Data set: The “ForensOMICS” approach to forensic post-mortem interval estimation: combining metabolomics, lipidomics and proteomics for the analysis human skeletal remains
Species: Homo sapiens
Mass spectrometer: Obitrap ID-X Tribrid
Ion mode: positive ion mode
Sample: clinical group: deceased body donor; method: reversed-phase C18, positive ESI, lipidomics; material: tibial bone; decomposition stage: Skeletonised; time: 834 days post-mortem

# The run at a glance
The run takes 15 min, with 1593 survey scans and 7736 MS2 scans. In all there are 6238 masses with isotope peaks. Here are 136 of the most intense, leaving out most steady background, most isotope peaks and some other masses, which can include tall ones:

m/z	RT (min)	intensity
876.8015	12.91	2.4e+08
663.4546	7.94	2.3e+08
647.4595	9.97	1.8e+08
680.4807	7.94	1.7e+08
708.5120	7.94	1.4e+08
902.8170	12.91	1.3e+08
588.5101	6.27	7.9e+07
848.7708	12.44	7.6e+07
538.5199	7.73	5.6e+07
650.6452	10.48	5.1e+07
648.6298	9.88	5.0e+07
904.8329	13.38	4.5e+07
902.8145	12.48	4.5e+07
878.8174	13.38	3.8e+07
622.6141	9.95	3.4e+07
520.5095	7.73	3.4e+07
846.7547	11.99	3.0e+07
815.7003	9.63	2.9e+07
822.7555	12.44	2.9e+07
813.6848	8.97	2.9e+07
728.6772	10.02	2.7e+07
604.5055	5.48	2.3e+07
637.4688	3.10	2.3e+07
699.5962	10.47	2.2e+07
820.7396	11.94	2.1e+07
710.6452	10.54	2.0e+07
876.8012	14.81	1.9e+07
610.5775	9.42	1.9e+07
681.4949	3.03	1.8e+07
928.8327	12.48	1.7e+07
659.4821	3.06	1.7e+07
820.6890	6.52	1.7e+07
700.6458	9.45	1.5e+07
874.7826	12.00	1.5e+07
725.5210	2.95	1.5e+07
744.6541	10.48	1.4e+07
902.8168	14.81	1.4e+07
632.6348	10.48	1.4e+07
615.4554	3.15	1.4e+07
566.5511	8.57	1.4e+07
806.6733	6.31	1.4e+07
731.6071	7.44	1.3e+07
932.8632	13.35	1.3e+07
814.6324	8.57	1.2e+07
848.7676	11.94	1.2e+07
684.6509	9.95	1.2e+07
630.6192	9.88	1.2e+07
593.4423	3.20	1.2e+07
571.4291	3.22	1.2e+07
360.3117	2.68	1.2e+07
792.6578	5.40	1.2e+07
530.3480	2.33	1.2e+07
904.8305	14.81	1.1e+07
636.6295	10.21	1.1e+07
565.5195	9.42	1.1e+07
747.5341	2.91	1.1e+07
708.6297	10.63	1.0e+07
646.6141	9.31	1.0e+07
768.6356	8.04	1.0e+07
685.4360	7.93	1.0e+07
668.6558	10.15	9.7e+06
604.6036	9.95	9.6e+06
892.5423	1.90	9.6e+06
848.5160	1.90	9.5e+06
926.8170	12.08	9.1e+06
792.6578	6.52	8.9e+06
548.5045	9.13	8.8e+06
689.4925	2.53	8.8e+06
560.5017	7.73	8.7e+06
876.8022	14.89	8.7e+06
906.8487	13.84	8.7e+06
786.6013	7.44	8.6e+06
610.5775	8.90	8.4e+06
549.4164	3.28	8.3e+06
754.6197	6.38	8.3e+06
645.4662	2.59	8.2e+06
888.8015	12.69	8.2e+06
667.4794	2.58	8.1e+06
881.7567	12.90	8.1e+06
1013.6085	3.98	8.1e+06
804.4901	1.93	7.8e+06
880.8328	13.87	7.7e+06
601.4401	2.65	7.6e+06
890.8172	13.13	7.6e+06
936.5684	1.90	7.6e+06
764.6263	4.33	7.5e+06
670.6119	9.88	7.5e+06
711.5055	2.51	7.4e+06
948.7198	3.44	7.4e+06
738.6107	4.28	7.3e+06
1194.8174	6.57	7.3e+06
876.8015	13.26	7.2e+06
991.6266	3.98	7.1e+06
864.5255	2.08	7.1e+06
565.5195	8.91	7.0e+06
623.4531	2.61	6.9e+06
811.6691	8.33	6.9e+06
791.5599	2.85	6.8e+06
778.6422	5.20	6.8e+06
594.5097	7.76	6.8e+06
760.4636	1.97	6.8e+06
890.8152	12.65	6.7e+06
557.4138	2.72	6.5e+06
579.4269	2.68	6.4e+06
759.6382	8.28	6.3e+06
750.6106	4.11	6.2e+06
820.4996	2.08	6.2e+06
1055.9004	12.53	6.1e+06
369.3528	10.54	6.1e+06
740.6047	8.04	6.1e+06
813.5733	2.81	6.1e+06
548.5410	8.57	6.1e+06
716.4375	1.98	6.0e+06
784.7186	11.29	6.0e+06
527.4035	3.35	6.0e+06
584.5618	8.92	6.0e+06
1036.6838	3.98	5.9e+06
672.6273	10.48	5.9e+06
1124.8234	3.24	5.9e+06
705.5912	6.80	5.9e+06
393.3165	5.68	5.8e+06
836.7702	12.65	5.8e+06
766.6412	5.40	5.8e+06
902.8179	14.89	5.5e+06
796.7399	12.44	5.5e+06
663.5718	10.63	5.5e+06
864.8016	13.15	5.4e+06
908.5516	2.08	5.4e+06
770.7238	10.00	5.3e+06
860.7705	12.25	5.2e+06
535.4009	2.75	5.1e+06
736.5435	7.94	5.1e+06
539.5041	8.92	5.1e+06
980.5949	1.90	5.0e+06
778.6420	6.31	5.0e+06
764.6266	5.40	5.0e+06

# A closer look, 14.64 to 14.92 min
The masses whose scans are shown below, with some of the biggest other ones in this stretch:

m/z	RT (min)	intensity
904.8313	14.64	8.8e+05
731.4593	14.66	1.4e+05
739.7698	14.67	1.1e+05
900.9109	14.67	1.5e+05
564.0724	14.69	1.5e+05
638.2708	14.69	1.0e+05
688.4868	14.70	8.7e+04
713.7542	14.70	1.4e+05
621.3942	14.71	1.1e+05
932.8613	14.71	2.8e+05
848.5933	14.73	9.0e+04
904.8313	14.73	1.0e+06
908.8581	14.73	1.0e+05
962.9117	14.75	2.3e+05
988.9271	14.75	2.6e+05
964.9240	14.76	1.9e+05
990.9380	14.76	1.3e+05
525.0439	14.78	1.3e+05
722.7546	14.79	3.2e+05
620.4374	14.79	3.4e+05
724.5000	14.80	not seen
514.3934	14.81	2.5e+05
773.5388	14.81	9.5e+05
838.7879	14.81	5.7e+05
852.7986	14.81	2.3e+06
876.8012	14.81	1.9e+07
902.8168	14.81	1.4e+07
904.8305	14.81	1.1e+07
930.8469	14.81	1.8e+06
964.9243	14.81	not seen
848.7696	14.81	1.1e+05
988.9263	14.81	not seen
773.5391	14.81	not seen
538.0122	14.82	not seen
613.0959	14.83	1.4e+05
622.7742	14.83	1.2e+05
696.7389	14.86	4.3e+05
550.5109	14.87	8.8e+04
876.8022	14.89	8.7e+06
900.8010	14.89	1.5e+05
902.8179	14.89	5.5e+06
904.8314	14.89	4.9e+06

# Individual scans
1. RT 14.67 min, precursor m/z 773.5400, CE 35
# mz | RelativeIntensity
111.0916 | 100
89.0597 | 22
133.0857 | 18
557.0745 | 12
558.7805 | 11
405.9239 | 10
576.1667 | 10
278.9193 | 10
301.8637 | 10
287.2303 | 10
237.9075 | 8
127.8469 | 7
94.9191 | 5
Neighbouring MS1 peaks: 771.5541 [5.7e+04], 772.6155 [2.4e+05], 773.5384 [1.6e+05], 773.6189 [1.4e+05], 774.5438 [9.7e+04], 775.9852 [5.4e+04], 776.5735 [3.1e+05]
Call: Fragments with one fitting formula: 111.0916 C6H11N2+, 89.0597 C4H9O2+. Commonly read as 89.0597 (polyethylene glycol unit), though other structures fit.

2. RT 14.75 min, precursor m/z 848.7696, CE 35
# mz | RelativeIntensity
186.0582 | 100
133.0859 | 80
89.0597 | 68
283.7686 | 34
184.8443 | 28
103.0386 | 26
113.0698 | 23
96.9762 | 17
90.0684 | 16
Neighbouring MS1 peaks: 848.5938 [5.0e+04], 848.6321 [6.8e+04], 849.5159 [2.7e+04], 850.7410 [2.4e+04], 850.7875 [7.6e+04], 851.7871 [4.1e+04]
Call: Composition C53H102NO6+; not identified further. A better scan would help confirm this. Some main peaks are unassigned, so the spectrum may be mixed.

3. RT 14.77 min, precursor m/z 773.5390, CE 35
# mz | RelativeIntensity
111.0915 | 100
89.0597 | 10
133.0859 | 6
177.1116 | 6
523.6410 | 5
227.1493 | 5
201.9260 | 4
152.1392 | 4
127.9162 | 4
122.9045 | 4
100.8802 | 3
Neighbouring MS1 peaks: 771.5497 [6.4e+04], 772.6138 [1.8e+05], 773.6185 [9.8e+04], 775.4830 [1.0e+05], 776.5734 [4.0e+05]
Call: Fragments with one fitting formula: 111.0915 C6H11N2+, 89.0597 C4H9O2+.

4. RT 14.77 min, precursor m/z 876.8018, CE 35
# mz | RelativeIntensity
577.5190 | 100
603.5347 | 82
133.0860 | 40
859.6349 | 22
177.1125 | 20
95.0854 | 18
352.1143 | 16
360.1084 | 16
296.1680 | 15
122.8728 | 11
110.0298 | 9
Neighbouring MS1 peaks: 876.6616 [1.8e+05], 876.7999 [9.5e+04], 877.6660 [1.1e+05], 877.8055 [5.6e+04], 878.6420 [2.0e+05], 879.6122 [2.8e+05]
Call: Ion C55H106NO6+, likely [M+NH4]+ of C55H102O6; structure open. Confidence 0.94. Likely class: Glycerolipids.
Fragment ions: m/z 603.5347 C39H71O4+; m/z 577.5190 C37H69O4+; m/z 95.0854 C7H11+

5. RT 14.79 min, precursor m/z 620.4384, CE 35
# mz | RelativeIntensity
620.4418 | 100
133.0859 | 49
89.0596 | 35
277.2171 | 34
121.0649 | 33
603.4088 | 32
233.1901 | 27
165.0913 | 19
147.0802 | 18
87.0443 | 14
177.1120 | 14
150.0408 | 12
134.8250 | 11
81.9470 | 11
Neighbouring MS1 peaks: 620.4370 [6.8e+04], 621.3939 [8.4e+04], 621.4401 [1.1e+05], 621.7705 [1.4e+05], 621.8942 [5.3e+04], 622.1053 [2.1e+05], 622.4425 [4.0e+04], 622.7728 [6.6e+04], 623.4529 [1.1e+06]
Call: Fragments with one fitting formula: 165.0913 C10H13O2+, 121.0649 C8H9O+, 89.0596 C4H9O2+, 87.0443 C4H7O2+. Commonly read as 89.0596 (polyethylene glycol unit), though other structures fit.

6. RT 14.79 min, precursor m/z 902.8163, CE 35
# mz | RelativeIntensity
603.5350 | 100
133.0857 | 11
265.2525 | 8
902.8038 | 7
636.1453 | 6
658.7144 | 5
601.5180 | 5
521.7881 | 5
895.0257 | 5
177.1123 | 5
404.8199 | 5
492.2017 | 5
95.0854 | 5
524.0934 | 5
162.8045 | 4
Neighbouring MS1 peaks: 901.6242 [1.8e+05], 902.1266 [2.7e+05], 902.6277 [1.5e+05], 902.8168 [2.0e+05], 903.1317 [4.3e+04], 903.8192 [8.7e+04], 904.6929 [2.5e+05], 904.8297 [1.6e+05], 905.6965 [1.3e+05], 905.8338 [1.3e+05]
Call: [M+NH4]+ of TG 54:3, C57H104O6 (rule-based lipid annotation).
Fragment ions: m/z 603.5350 C39H71O4+; m/z 601.5180 C39H69O4+; m/z 265.2525 C18H33O+; m/z 95.0854 C7H11+

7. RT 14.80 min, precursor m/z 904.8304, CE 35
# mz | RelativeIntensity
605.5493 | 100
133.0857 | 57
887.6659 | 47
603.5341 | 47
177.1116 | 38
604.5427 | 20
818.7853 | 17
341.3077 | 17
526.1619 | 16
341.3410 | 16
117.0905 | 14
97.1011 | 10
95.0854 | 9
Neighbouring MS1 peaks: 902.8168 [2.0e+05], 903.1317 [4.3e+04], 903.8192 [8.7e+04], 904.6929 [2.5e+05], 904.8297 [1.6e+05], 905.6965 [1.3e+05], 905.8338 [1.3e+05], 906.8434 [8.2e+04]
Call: Ion C57H110NO6+, likely [M+NH4]+ of C57H106O6; structure open. Confidence 0.90. Likely class: Glycerolipids.
Fragment ions: m/z 605.5493 C39H73O4+; m/z 604.5427 C39H72O4+•; m/z 603.5341 C39H71O4+; m/z 341.3410 C22H45O2+; m/z 341.3077 C24H39N+•; m/z 117.0905 C6H13O2+; m/z 97.1011 C7H13+; m/z 95.0854 C7H11+

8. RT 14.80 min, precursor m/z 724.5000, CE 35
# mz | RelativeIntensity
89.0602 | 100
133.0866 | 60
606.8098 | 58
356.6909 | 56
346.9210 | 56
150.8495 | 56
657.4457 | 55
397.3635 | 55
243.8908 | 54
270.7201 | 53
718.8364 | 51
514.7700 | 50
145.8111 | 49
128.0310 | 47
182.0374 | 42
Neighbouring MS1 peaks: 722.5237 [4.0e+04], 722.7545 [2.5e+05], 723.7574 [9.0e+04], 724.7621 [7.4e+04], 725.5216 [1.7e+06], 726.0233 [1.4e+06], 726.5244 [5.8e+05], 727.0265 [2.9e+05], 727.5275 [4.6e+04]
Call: Best ion formula, uncertain: C40H70NO10+.

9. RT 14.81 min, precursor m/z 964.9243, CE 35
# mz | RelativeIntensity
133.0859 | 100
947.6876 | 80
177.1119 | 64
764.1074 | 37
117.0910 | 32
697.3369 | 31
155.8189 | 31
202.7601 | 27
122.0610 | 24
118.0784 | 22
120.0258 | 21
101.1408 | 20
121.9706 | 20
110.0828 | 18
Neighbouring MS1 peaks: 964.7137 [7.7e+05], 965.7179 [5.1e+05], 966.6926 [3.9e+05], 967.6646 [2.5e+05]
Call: Fragments with one fitting formula: 117.0910 C6H13O2+.

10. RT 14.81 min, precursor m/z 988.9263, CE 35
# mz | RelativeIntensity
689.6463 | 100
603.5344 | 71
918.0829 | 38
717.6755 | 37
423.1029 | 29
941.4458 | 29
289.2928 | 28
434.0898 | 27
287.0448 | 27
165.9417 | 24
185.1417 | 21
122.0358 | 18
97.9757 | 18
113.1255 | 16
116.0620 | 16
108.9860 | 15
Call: triacylglycerol; TG 60:2; C63H118O6; [M+NH4]+.
Fragment ions: m/z 717.6755 C47H89O4+; m/z 689.6463 C45H85O4+; m/z 603.5344 C39H71O4+; m/z 122.0358 C7H6O2+•; m/z 116.0620 C9H8+•

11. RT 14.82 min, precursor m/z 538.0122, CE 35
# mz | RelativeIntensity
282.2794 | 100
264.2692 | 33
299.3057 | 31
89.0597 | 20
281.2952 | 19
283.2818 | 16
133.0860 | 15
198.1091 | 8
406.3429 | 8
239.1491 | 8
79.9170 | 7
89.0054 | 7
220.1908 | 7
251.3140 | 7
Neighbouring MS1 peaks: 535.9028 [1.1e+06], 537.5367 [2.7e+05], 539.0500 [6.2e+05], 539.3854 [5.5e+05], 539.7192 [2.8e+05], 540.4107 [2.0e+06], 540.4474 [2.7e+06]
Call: Fragments with one fitting formula: 89.0597 C4H9O2+. Commonly read as 89.0597 (polyethylene glycol unit), though other structures fit.

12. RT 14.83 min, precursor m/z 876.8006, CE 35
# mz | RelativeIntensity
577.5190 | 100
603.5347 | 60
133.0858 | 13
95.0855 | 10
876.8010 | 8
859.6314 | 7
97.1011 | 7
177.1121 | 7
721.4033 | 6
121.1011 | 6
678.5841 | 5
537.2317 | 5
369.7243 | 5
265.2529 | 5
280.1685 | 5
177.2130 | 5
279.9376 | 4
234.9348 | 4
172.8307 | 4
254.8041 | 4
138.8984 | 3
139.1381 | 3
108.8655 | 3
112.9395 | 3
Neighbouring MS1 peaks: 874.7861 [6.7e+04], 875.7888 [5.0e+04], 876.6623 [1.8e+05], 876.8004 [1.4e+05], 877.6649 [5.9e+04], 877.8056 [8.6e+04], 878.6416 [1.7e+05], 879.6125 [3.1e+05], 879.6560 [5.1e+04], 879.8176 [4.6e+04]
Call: Ion C55H106NO6+, likely [M+NH4]+ of C55H102O6; structure open. Confidence 0.95. Likely class: Glycerolipids.
Fragment ions: m/z 876.8010 C55H106NO6+ precursor; m/z 603.5347 C39H71O4+; m/z 577.5190 C37H69O4+; m/z 280.1685 C19H22NO+; m/z 265.2529 C18H33O+; m/z 121.1011 C9H13+; m/z 97.1011 C7H13+; m/z 95.0855 C7H11+

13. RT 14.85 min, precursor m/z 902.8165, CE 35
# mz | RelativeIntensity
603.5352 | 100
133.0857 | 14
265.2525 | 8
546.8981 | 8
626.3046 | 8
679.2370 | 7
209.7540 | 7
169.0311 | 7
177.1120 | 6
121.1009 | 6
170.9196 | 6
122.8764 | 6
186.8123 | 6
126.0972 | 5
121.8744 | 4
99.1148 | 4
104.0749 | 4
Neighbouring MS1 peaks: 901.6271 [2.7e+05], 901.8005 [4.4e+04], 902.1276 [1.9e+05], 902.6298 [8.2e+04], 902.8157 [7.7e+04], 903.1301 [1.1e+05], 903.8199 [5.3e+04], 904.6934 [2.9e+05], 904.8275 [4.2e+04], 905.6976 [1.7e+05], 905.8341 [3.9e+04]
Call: Ion C57H108NO6+, likely [M+NH4]+ of C57H104O6; structure open. Confidence 0.91. Likely class: Glycerolipids. A better scan would help confirm this. The spectrum may be mixed.
Fragment ions: m/z 603.5352 C39H71O4+; m/z 265.2525 C18H33O+; m/z 121.1009 C9H13+

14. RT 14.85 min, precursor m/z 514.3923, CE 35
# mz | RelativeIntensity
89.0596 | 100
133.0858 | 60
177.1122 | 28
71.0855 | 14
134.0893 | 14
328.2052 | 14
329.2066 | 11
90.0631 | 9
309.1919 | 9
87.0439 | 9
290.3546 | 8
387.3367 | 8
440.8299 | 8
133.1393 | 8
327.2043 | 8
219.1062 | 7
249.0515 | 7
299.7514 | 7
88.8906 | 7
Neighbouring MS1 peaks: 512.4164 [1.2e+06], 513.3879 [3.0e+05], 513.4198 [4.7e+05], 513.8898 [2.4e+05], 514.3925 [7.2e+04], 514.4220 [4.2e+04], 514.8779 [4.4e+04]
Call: Fragments with one fitting formula: 89.0596 C4H9O2+, 87.0439 C4H7O2+, 71.0855 C5H11+. Commonly read as 89.0596 (polyethylene glycol unit), though other structures fit. The spectrum may be mixed.

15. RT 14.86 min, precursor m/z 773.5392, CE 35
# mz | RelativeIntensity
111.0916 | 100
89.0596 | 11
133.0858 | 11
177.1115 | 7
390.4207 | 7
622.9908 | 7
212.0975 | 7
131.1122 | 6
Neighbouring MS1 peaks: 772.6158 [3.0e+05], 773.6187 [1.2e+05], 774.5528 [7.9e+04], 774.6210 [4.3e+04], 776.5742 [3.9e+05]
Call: Fragments with one fitting formula: 111.0916 C6H11N2+, 89.0596 C4H9O2+.

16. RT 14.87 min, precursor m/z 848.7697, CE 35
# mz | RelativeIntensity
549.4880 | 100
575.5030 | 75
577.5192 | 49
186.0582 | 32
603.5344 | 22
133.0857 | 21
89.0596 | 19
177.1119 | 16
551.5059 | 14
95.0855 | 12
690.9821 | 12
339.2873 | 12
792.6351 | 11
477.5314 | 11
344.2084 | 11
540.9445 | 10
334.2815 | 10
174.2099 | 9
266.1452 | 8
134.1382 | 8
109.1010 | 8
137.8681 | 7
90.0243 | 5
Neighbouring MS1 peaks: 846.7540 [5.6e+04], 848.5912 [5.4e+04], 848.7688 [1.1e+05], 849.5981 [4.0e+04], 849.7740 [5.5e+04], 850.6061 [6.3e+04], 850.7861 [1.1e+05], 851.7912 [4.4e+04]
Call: triacylglycerol; TG 50:2; C53H98O6; [M+NH4]+.
Fragment ions: m/z 603.5344 C39H71O4+; m/z 577.5192 C37H69O4+; m/z 575.5030 C37H67O4+; m/z 549.4880 C35H65O4+; m/z 109.1010 C8H13+; m/z 95.0855 C7H11+

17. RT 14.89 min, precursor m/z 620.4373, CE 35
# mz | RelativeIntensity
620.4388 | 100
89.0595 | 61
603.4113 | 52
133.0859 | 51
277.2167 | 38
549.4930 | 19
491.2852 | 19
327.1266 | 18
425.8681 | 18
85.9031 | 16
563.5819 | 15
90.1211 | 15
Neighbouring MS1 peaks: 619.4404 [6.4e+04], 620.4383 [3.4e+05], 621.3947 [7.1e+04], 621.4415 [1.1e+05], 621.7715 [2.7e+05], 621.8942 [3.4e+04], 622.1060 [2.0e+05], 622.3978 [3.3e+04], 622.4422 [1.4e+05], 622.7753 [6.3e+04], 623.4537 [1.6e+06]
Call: [M+NH4]+ of C32H58O10; a weak lead is Igepal CA, CC(C)(C)CC(C)(C)c1ccc(OCCOCCOCCOCCOCCOCCOCCOCCOCCO)cc1 or something close to it. Confidence 0.51. Likely class: Benzene and substituted derivatives.
Fragment ions: m/z 620.4388 C32H62NO10+ precursor; m/z 603.4113 C32H59O10+ (loss of NH3); m/z 491.2852 C24H43O10+; m/z 277.2167 C18H29O2+; m/z 89.0595 C4H9O2+
Structure candidates for C32H58O10 [M+NH4]+, most likely first: Igepal CA, CC(C)(C)CC(C)(C)c1ccc(OCCOCCOCCOCCOCCOCCOCCOCCOCCO)cc1: 0.38; CCCCCCCCc1ccc(OCCOCCOCCOCCOCCOCCOCCOCCOCCO)cc1: 0.06; not listed: 0.56

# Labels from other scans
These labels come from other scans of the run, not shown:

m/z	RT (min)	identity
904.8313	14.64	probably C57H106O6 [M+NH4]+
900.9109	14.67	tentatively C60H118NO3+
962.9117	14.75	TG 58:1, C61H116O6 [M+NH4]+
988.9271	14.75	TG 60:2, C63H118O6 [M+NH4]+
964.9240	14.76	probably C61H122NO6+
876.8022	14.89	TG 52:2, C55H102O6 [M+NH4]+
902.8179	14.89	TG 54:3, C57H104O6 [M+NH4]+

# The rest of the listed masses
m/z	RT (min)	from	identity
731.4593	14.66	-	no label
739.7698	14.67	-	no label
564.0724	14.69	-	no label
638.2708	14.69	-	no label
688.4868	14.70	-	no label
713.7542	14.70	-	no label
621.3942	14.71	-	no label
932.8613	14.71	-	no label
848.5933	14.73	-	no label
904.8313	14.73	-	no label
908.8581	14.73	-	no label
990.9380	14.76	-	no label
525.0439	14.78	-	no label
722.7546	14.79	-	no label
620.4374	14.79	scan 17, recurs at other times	tentatively Igepal CA or an isomer, C32H58O10 [M+NH4]+, usually a lab contaminant (perhaps background, or a peak's tail)
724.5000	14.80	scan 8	tentatively C40H70NO10+ (not in the survey scan, so doubtful)
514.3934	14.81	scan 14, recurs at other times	no label (perhaps background, or a peak's tail)
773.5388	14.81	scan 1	no label
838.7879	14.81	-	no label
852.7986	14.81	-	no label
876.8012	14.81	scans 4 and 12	probably C55H102O6 [M+NH4]+
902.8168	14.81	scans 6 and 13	TG 54:3, C57H104O6 [M+NH4]+
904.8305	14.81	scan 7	probably C57H106O6 [M+NH4]+
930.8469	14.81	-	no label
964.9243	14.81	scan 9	no label
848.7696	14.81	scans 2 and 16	TG 50:2, C53H98O6 [M+NH4]+
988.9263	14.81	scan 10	TG 60:2, C63H118O6 [M+NH4]+ (not in the survey scan, so doubtful)
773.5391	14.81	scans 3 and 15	no label
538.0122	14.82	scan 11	no label
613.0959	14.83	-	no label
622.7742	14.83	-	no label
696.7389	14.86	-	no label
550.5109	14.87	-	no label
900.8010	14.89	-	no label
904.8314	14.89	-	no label